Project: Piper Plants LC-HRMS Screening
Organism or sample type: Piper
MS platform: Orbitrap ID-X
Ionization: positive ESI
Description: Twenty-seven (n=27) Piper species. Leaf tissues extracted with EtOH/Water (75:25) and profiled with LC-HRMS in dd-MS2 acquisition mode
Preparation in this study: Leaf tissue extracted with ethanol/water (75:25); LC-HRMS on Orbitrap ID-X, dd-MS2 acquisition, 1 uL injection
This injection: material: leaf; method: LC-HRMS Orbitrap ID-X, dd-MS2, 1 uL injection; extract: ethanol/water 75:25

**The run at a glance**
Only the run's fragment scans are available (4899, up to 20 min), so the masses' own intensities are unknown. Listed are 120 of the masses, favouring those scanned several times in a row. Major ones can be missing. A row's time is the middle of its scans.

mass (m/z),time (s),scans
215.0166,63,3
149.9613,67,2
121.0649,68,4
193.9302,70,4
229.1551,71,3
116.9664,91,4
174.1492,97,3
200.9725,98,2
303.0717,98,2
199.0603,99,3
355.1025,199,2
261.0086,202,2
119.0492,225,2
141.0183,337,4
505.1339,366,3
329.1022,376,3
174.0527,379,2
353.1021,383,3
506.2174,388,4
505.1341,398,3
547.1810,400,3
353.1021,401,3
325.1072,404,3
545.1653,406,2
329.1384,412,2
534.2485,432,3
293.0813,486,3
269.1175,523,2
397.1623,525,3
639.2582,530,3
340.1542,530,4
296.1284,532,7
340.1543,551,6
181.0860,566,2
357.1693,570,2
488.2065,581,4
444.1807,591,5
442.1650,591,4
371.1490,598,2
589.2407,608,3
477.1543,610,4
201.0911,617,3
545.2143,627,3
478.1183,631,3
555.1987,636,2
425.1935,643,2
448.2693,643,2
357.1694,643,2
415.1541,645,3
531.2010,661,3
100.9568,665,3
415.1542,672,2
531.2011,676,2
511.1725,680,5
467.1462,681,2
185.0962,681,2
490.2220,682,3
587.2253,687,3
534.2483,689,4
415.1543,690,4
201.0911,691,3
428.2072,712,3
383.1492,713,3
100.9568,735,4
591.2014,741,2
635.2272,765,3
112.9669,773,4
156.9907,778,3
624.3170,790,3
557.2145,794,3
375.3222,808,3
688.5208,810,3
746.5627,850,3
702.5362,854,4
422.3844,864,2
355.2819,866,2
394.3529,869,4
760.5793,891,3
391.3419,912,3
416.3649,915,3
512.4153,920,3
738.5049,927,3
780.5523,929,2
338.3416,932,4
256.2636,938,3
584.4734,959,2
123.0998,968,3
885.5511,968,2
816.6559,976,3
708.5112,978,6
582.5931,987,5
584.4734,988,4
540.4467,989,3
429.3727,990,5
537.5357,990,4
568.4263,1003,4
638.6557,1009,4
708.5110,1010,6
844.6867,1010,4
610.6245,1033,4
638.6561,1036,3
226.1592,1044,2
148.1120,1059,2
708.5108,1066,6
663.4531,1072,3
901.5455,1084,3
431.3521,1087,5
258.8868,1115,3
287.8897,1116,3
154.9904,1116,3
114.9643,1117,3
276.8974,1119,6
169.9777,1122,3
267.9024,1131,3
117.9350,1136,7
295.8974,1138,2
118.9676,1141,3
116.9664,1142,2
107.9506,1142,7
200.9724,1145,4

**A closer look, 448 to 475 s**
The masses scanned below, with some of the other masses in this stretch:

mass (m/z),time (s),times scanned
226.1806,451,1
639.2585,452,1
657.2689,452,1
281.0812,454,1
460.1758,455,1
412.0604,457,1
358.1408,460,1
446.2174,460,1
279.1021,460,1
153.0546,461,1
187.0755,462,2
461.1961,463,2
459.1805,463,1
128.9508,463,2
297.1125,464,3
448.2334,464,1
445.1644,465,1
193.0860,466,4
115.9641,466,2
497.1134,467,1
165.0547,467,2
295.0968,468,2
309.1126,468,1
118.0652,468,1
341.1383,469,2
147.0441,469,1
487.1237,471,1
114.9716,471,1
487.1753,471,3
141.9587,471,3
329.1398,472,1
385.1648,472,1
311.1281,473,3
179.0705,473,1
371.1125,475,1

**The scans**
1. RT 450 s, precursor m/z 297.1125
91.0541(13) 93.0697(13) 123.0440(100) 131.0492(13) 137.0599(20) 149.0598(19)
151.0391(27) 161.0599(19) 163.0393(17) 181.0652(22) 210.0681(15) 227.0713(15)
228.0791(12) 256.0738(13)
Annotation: C18H17O4+; most likely C18H16O4 as [M+H]+. No structure assigned.
Peak assignments: 210.0681 C14H10O2+•; 181.0652 C13H9O+; 163.0393 C9H7O3+; 161.0599 C10H9O2+; 151.0391 C8H7O3+; 149.0598 C9H9O2+; 137.0599 C8H9O2+; 131.0492 C9H7O+; 123.0440 C7H7O2+; 93.0697 C7H9+; 91.0541 C7H7+

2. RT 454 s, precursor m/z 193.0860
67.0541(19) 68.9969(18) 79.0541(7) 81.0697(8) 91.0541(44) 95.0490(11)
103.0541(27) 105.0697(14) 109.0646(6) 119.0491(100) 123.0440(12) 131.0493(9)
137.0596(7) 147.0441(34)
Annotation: C11H13O3+; most likely C11H12O3 as [M+H]+. No structure assigned.
Peak assignments: 147.0441 C9H7O2+ (C2H6O lost); 137.0596 C8H9O2+ (C3H4O lost); 131.0493 C9H7O+ (C2H6O2 lost); 123.0440 C7H7O2+ (C4H6O lost); 119.0491 C8H7O+ (C3H6O2 lost); 109.0646 C7H9O+ (C4H4O2 lost); 105.0697 C8H9+ (C3H4O3 lost); 103.0541 C8H7+ (C3H6O3 lost); 95.0490 C6H7O+ (C5H6O2 lost); 91.0541 C7H7+; 81.0697 C6H9+; 79.0541 C6H7+; 68.9969 C3HO2+; 67.0541 C5H7+

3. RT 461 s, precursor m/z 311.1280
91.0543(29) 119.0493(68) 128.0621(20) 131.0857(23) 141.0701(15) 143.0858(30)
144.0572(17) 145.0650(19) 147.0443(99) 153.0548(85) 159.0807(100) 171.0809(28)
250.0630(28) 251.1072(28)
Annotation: Composition C19H19O4+; not identified further.
Peak assignments: 251.1072 C17H15O2+ (C2H4O2 lost); 250.0630 C16H10O3+•; 171.0809 C12H11O+; 159.0807 C11H11O+; 153.0548 C8H9O3+; 147.0443 C9H7O2+; 145.0650 C10H9O+; 144.0572 C10H8O+•; 143.0858 C11H11+; 141.0701 C11H9+; 131.0857 C10H11+; 128.0621 C10H8+•; 119.0493 C8H7O+; 91.0543 C7H7+

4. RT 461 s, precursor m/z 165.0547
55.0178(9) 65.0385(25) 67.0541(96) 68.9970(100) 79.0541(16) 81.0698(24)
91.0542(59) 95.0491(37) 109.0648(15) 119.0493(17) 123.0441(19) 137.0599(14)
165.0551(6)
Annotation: Level 3: related to the [M+H]+ ion of 7-Hydroxy-4-benzopyrone, O=c1ccoc2cc(O)ccc12, with +H2 (+2.0157 Da). Ion C9H9O3+, neutral C9H8O3. The link is tentative.
Peak assignments: 165.0551 precursor; 137.0599 C8H9O2+ (CO lost); 109.0648 C7H9O+ (C2O2 lost); 95.0491 C6H7O+ (C3H2O2 lost); 91.0542 C7H7+ (C2H2O3 lost); 81.0698 C6H9+ (C3O3 lost); 79.0541 C6H7+ (C3H2O3 lost); 68.9970 C3HO2+ (C6H8O lost); 67.0541 C5H7+ (C4H2O3 lost); 65.0385 C5H5+; 55.0178 C3H3O+

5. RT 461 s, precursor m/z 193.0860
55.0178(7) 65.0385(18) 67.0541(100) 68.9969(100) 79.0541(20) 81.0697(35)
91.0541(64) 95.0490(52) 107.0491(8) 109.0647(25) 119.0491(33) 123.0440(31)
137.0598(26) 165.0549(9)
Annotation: Composition C11H13O3+; not identified further.
Peak assignments: 165.0549 C9H9O3+ (C2H4 lost); 137.0598 C8H9O2+ (C3H4O lost); 123.0440 C7H7O2+ (C4H6O lost); 119.0491 C8H7O+ (C3H6O2 lost); 109.0647 C7H9O+ (C4H4O2 lost); 107.0491 C7H7O+ (C4H6O2 lost); 95.0490 C6H7O+ (C5H6O2 lost); 91.0541 C7H7+; 81.0697 C6H9+; 79.0541 C6H7+; 68.9969 C3HO2+; 67.0541 C5H7+; 65.0385 C5H5+; 55.0178 C3H3O+

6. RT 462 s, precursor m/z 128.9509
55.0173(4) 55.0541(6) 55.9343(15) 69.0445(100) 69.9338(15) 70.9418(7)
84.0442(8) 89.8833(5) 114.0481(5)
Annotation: Tentative composition C2H3Cl2O2+. This spectrum alone may not be enough to confirm it. Some main peaks are unassigned, so the spectrum may be mixed.

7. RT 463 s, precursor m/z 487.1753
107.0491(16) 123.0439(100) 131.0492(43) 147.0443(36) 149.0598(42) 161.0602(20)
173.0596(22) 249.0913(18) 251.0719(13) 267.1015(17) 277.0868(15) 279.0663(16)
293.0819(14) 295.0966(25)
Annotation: Low-mass fragments fit 123.0439 C7H7O2+, 107.0491 C7H7O+.

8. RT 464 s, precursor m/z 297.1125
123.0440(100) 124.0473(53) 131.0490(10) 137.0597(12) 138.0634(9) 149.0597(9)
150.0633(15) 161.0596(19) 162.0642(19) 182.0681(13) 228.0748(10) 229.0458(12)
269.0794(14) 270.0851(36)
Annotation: Composition C18H17O4+; not identified further. A better scan would help confirm this.

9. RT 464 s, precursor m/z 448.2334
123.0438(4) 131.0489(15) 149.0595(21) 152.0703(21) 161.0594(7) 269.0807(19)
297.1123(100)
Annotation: Composition C24H34NO7+; not identified further. A better scan would help confirm this. Some main peaks are unassigned, so the spectrum may be mixed.

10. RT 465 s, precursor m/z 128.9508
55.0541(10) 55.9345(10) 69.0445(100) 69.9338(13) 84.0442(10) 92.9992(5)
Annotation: Tentative composition C2H3Cl2O2+. This spectrum alone may not be enough to confirm it. Some main peaks are unassigned, so the spectrum may be mixed.

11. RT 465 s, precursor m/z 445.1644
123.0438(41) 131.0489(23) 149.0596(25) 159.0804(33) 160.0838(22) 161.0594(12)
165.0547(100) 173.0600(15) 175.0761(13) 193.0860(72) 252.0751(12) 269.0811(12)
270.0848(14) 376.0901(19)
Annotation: Low-mass fragments fit 123.0438 C7H7O2+.

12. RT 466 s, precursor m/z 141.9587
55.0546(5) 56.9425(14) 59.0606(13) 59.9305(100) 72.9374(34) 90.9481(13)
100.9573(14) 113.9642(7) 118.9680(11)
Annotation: Reads as inorganic or metal-containing ion.

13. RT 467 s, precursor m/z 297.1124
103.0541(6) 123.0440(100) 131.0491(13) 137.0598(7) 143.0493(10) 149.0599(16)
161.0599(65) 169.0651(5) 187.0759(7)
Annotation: Composition C18H17O4+; not identified further.
Peak assignments: 187.0759 C12H11O2+; 169.0651 C12H9O+; 161.0599 C10H9O2+; 149.0599 C9H9O2+; 143.0493 C10H7O+; 137.0598 C8H9O2+; 131.0491 C9H7O+; 123.0440 C7H7O2+; 103.0541 C8H7+

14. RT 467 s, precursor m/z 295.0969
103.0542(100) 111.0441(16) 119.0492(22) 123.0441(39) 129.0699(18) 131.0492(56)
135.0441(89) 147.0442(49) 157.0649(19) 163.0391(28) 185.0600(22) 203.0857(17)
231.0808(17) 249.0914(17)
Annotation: Composition C18H15O4+; not identified further.
Peak assignments: 249.0914 C17H13O2+ (CH2O2 lost); 231.0808 C17H11O+ (CH2O2 + H2O lost); 203.0857 C16H11+ (C2H4O4 lost); 185.0600 C12H9O2+; 163.0391 C9H7O3+; 157.0649 C11H9O+; 147.0442 C9H7O2+; 135.0441 C8H7O2+; 131.0492 C9H7O+; 129.0699 C10H9+; 123.0441 C7H7O2+; 119.0492 C8H7O+; 111.0441 C6H7O2+; 103.0542 C8H7+

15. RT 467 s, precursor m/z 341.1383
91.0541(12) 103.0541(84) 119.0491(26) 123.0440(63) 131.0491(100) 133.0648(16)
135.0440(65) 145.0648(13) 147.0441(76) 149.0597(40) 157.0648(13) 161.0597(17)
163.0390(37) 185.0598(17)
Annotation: Composition C20H21O5+; not identified further.
Peak assignments: 185.0598 C12H9O2+; 163.0390 C9H7O3+; 161.0597 C10H9O2+; 157.0648 C11H9O+; 149.0597 C9H9O2+; 147.0441 C9H7O2+; 145.0648 C10H9O+; 135.0440 C8H7O2+; 133.0648 C9H9O+; 131.0491 C9H7O+; 123.0440 C7H7O2+; 119.0491 C8H7O+; 103.0541 C8H7+; 91.0541 C7H7+

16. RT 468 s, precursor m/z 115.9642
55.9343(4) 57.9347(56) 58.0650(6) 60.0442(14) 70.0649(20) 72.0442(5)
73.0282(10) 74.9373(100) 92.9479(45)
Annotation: Probably not a sample metabolite as such: nickel adduct ion, NiC2H4NO+.

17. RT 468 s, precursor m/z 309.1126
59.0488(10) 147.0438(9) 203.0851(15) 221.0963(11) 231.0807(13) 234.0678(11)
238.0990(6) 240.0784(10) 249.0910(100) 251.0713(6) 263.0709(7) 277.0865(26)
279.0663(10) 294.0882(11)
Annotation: Composition C19H17O4+; not identified further.
Peak assignments: 294.0882 C18H14O4+•; 277.0865 C18H13O3+ (CH4O lost); 263.0709 C17H11O3+ (C2H6O lost); 249.0910 C17H13O2+ (C2H4O2 lost); 240.0784 C15H12O3+•; 234.0678 C16H10O2+•; 231.0807 C17H11O+ (C2H6O3 lost); 221.0963 C16H13O+ (C3H4O3 lost); 203.0851 C16H11+; 147.0438 C9H7O2+; 59.0488 C3H7O+

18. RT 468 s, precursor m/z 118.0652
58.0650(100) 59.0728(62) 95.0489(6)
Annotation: Composition C8H8N+; not identified further.

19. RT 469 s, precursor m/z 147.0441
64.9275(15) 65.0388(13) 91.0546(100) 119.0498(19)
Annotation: Composition C9H7O2+; not identified further.
Peak assignments: 119.0498 C8H7O+ (CO lost); 91.0546 C7H7+ (C2O2 lost); 65.0388 C5H5+ (C4H2O2 lost)

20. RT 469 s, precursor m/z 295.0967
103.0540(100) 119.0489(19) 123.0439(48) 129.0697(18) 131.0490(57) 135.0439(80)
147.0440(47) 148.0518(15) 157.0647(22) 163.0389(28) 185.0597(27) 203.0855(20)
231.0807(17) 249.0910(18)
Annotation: Composition C18H15O4+; not identified further.
Peak assignments: 249.0910 C17H13O2+ (CH2O2 lost); 231.0807 C17H11O+ (CH2O2 + H2O lost); 203.0855 C16H11+ (C2H4O4 lost); 185.0597 C12H9O2+; 163.0389 C9H7O3+; 157.0647 C11H9O+; 148.0518 C9H8O2+•; 147.0440 C9H7O2+; 135.0439 C8H7O2+; 131.0490 C9H7O+; 129.0697 C10H9+; 123.0439 C7H7O2+; 119.0489 C8H7O+; 103.0540 C8H7+

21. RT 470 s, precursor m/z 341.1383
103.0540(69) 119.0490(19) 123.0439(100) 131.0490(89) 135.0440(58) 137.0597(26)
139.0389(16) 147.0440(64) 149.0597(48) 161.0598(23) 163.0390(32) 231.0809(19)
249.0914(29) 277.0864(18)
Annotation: Composition C20H21O5+; not identified further.
Peak assignments: 277.0864 C18H13O3+; 249.0914 C17H13O2+ (C3H8O3 lost); 231.0809 C17H11O+; 163.0390 C9H7O3+; 161.0598 C10H9O2+; 149.0597 C9H9O2+; 147.0440 C9H7O2+; 139.0389 C7H7O3+; 137.0597 C8H9O2+; 135.0440 C8H7O2+; 131.0490 C9H7O+; 123.0439 C7H7O2+; 119.0490 C8H7O+; 103.0540 C8H7+

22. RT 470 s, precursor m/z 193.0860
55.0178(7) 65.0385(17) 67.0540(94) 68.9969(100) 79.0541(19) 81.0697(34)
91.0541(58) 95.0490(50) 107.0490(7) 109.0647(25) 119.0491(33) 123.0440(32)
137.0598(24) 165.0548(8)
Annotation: Composition C11H13O3+; not identified further.
Peak assignments: 165.0548 C9H9O3+ (C2H4 lost); 137.0598 C8H9O2+ (C3H4O lost); 123.0440 C7H7O2+ (C4H6O lost); 119.0491 C8H7O+ (C3H6O2 lost); 109.0647 C7H9O+ (C4H4O2 lost); 107.0490 C7H7O+ (C4H6O2 lost); 95.0490 C6H7O+ (C5H6O2 lost); 91.0541 C7H7+; 81.0697 C6H9+; 79.0541 C6H7+; 68.9969 C3HO2+; 67.0540 C5H7+; 65.0385 C5H5+; 55.0178 C3H3O+

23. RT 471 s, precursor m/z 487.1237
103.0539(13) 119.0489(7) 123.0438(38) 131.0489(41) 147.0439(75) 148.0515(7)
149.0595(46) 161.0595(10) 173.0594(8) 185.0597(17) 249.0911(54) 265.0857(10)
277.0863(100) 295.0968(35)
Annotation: Tentative composition C24H23O11+.
Peak assignments: 295.0968 C18H15O4+; 277.0863 C18H13O3+; 265.0857 C17H13O3+; 249.0911 C17H13O2+; 185.0597 C12H9O2+; 173.0594 C11H9O2+; 161.0595 C10H9O2+; 149.0595 C9H9O2+; 147.0439 C9H7O2+; 131.0489 C9H7O+; 123.0438 C7H7O2+; 119.0489 C8H7O+; 103.0539 C8H7+

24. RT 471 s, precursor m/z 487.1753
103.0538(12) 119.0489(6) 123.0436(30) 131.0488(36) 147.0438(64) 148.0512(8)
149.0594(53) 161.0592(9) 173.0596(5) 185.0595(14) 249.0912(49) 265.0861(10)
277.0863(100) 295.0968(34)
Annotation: Tentative formulas, best first: C29H27O7+ 0.88. If C29H27O7+: fragment formulas: 295.0968 C18H15O4+, 277.0863 C18H13O3+, 265.0861 C17H13O3+, 249.0912 C17H13O2+, 185.0595 C12H9O2+, 173.0596 C11H9O2+, 161.0592 C10H9O2+, 149.0594 C9H9O2+, 147.0438 C9H7O2+, 131.0488 C9H7O+, 123.0436 C7H7O2+, 119.0489 C8H7O+, 103.0538 C8H7+.

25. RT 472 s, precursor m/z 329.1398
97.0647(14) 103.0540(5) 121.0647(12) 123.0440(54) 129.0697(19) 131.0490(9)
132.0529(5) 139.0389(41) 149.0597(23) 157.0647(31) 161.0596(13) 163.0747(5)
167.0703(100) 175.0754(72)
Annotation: C19H21O5+; most likely C19H20O5 as [M+H]+. No structure assigned.
Peak assignments: 175.0754 C11H11O2+; 167.0703 C9H11O3+; 163.0747 C10H11O2+; 161.0596 C10H9O2+; 157.0647 C11H9O+; 149.0597 C9H9O2+; 139.0389 C7H7O3+; 131.0490 C9H7O+; 129.0697 C10H9+; 123.0440 C7H7O2+; 121.0647 C8H9O+; 103.0540 C8H7+; 97.0647 C6H9O+

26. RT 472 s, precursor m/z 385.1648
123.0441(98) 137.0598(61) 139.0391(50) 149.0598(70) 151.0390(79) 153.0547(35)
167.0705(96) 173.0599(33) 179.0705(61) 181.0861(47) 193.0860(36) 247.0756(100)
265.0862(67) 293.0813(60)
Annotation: Low-mass fragments fit 167.0705 C9H11O3+, 153.0547 C8H9O3+, 139.0391 C7H7O3+, 137.0598 C8H9O2+, 123.0441 C7H7O2+.

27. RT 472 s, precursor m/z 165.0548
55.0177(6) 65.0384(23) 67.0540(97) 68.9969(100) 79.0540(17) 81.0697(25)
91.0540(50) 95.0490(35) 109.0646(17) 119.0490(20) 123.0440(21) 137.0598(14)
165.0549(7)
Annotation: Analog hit: 7-Hydroxy-4-benzopyrone | O=c1ccoc2cc(O)ccc12 | [M+H]+ | delta +2.0157 | +H2. Formula C9H8O3, [M+H]+. The formula is firmer than the structure.
Peak assignments: 165.0549 precursor; 137.0598 C8H9O2+ (CO lost); 109.0646 C7H9O+ (C2O2 lost); 95.0490 C6H7O+ (C3H2O2 lost); 91.0540 C7H7+ (C2H2O3 lost); 81.0697 C6H9+ (C3O3 lost); 79.0540 C6H7+ (C3H2O3 lost); 68.9969 C3HO2+ (C6H8O lost); 67.0540 C5H7+ (C4H2O3 lost); 65.0384 C5H5+; 55.0177 C3H3O+

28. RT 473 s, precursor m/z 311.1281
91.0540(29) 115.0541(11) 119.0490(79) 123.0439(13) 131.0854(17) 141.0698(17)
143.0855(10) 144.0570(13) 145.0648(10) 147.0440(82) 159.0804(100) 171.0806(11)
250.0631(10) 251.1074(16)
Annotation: Composition C19H19O4+; not identified further.
Peak assignments: 250.0631 C16H10O3+•; 171.0806 C12H11O+; 159.0804 C11H11O+; 147.0440 C9H7O2+; 145.0648 C10H9O+; 144.0570 C10H8O+•; 143.0855 C11H11+; 141.0698 C11H9+; 131.0854 C10H11+; 123.0439 C7H7O2+; 119.0490 C8H7O+; 115.0541 C9H7+; 91.0540 C7H7+

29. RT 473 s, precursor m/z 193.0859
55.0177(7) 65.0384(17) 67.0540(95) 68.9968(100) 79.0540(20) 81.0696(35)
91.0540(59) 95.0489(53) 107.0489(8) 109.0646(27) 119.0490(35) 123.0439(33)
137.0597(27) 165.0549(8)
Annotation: Composition C11H13O3+; not identified further.
Peak assignments: 165.0549 C9H9O3+ (C2H4 lost); 137.0597 C8H9O2+ (C3H4O lost); 123.0439 C7H7O2+ (C4H6O lost); 119.0490 C8H7O+ (C3H6O2 lost); 109.0646 C7H9O+ (C4H4O2 lost); 107.0489 C7H7O+ (C4H6O2 lost); 95.0489 C6H7O+ (C5H6O2 lost); 91.0540 C7H7+; 81.0696 C6H9+; 79.0540 C6H7+; 68.9968 C3HO2+; 67.0540 C5H7+; 65.0384 C5H5+; 55.0177 C3H3O+

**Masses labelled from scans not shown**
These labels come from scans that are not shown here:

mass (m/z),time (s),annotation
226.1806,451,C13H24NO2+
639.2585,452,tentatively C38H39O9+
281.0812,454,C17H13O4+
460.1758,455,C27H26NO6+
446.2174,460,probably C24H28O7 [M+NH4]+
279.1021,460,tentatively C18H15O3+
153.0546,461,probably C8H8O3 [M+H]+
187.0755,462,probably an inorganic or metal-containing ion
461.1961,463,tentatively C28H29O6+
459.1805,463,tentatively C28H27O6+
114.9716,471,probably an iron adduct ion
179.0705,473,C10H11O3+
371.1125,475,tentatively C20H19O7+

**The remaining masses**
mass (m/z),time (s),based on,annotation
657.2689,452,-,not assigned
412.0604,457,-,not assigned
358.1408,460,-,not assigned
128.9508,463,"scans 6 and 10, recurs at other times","tentatively C2H3Cl2O2+ (the spectrum may be mixed) (perhaps background, or a peak's tail)"
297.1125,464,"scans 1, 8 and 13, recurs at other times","probably C18H16O4 [M+H]+ (perhaps background, or a peak's tail)"
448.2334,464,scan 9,probably C24H34NO7+ (the spectrum may be mixed)
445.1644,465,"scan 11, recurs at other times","not assigned (perhaps background, or a peak's tail)"
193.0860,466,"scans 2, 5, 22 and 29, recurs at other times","probably C11H12O3 [M+H]+ (perhaps background, or a peak's tail)"
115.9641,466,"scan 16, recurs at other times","probably a nickel adduct ion (perhaps background, or a peak's tail)"
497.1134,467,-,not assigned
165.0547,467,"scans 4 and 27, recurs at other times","probably C9H8O3 [M+H]+ (perhaps background, or a peak's tail)"
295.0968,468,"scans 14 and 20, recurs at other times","C18H15O4+ (perhaps background, or a peak's tail)"
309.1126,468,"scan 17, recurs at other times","C19H17O4+ (perhaps background, or a peak's tail)"
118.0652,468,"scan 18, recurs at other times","probably C8H8N+ (perhaps background, or a peak's tail)"
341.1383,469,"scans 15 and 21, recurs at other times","C20H21O5+ (perhaps background, or a peak's tail)"
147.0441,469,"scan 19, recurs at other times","C9H7O2+ (perhaps background, or a peak's tail)"
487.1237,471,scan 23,tentatively C24H23O11+
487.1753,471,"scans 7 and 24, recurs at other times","not assigned (perhaps background, or a peak's tail)"
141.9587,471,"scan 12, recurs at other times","probably an inorganic or metal-containing ion (perhaps background, or a peak's tail)"
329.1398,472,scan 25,probably C19H20O5 [M+H]+
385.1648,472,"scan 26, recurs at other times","not assigned (perhaps background, or a peak's tail)"
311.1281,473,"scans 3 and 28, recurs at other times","C19H19O4+ (perhaps background, or a peak's tail)"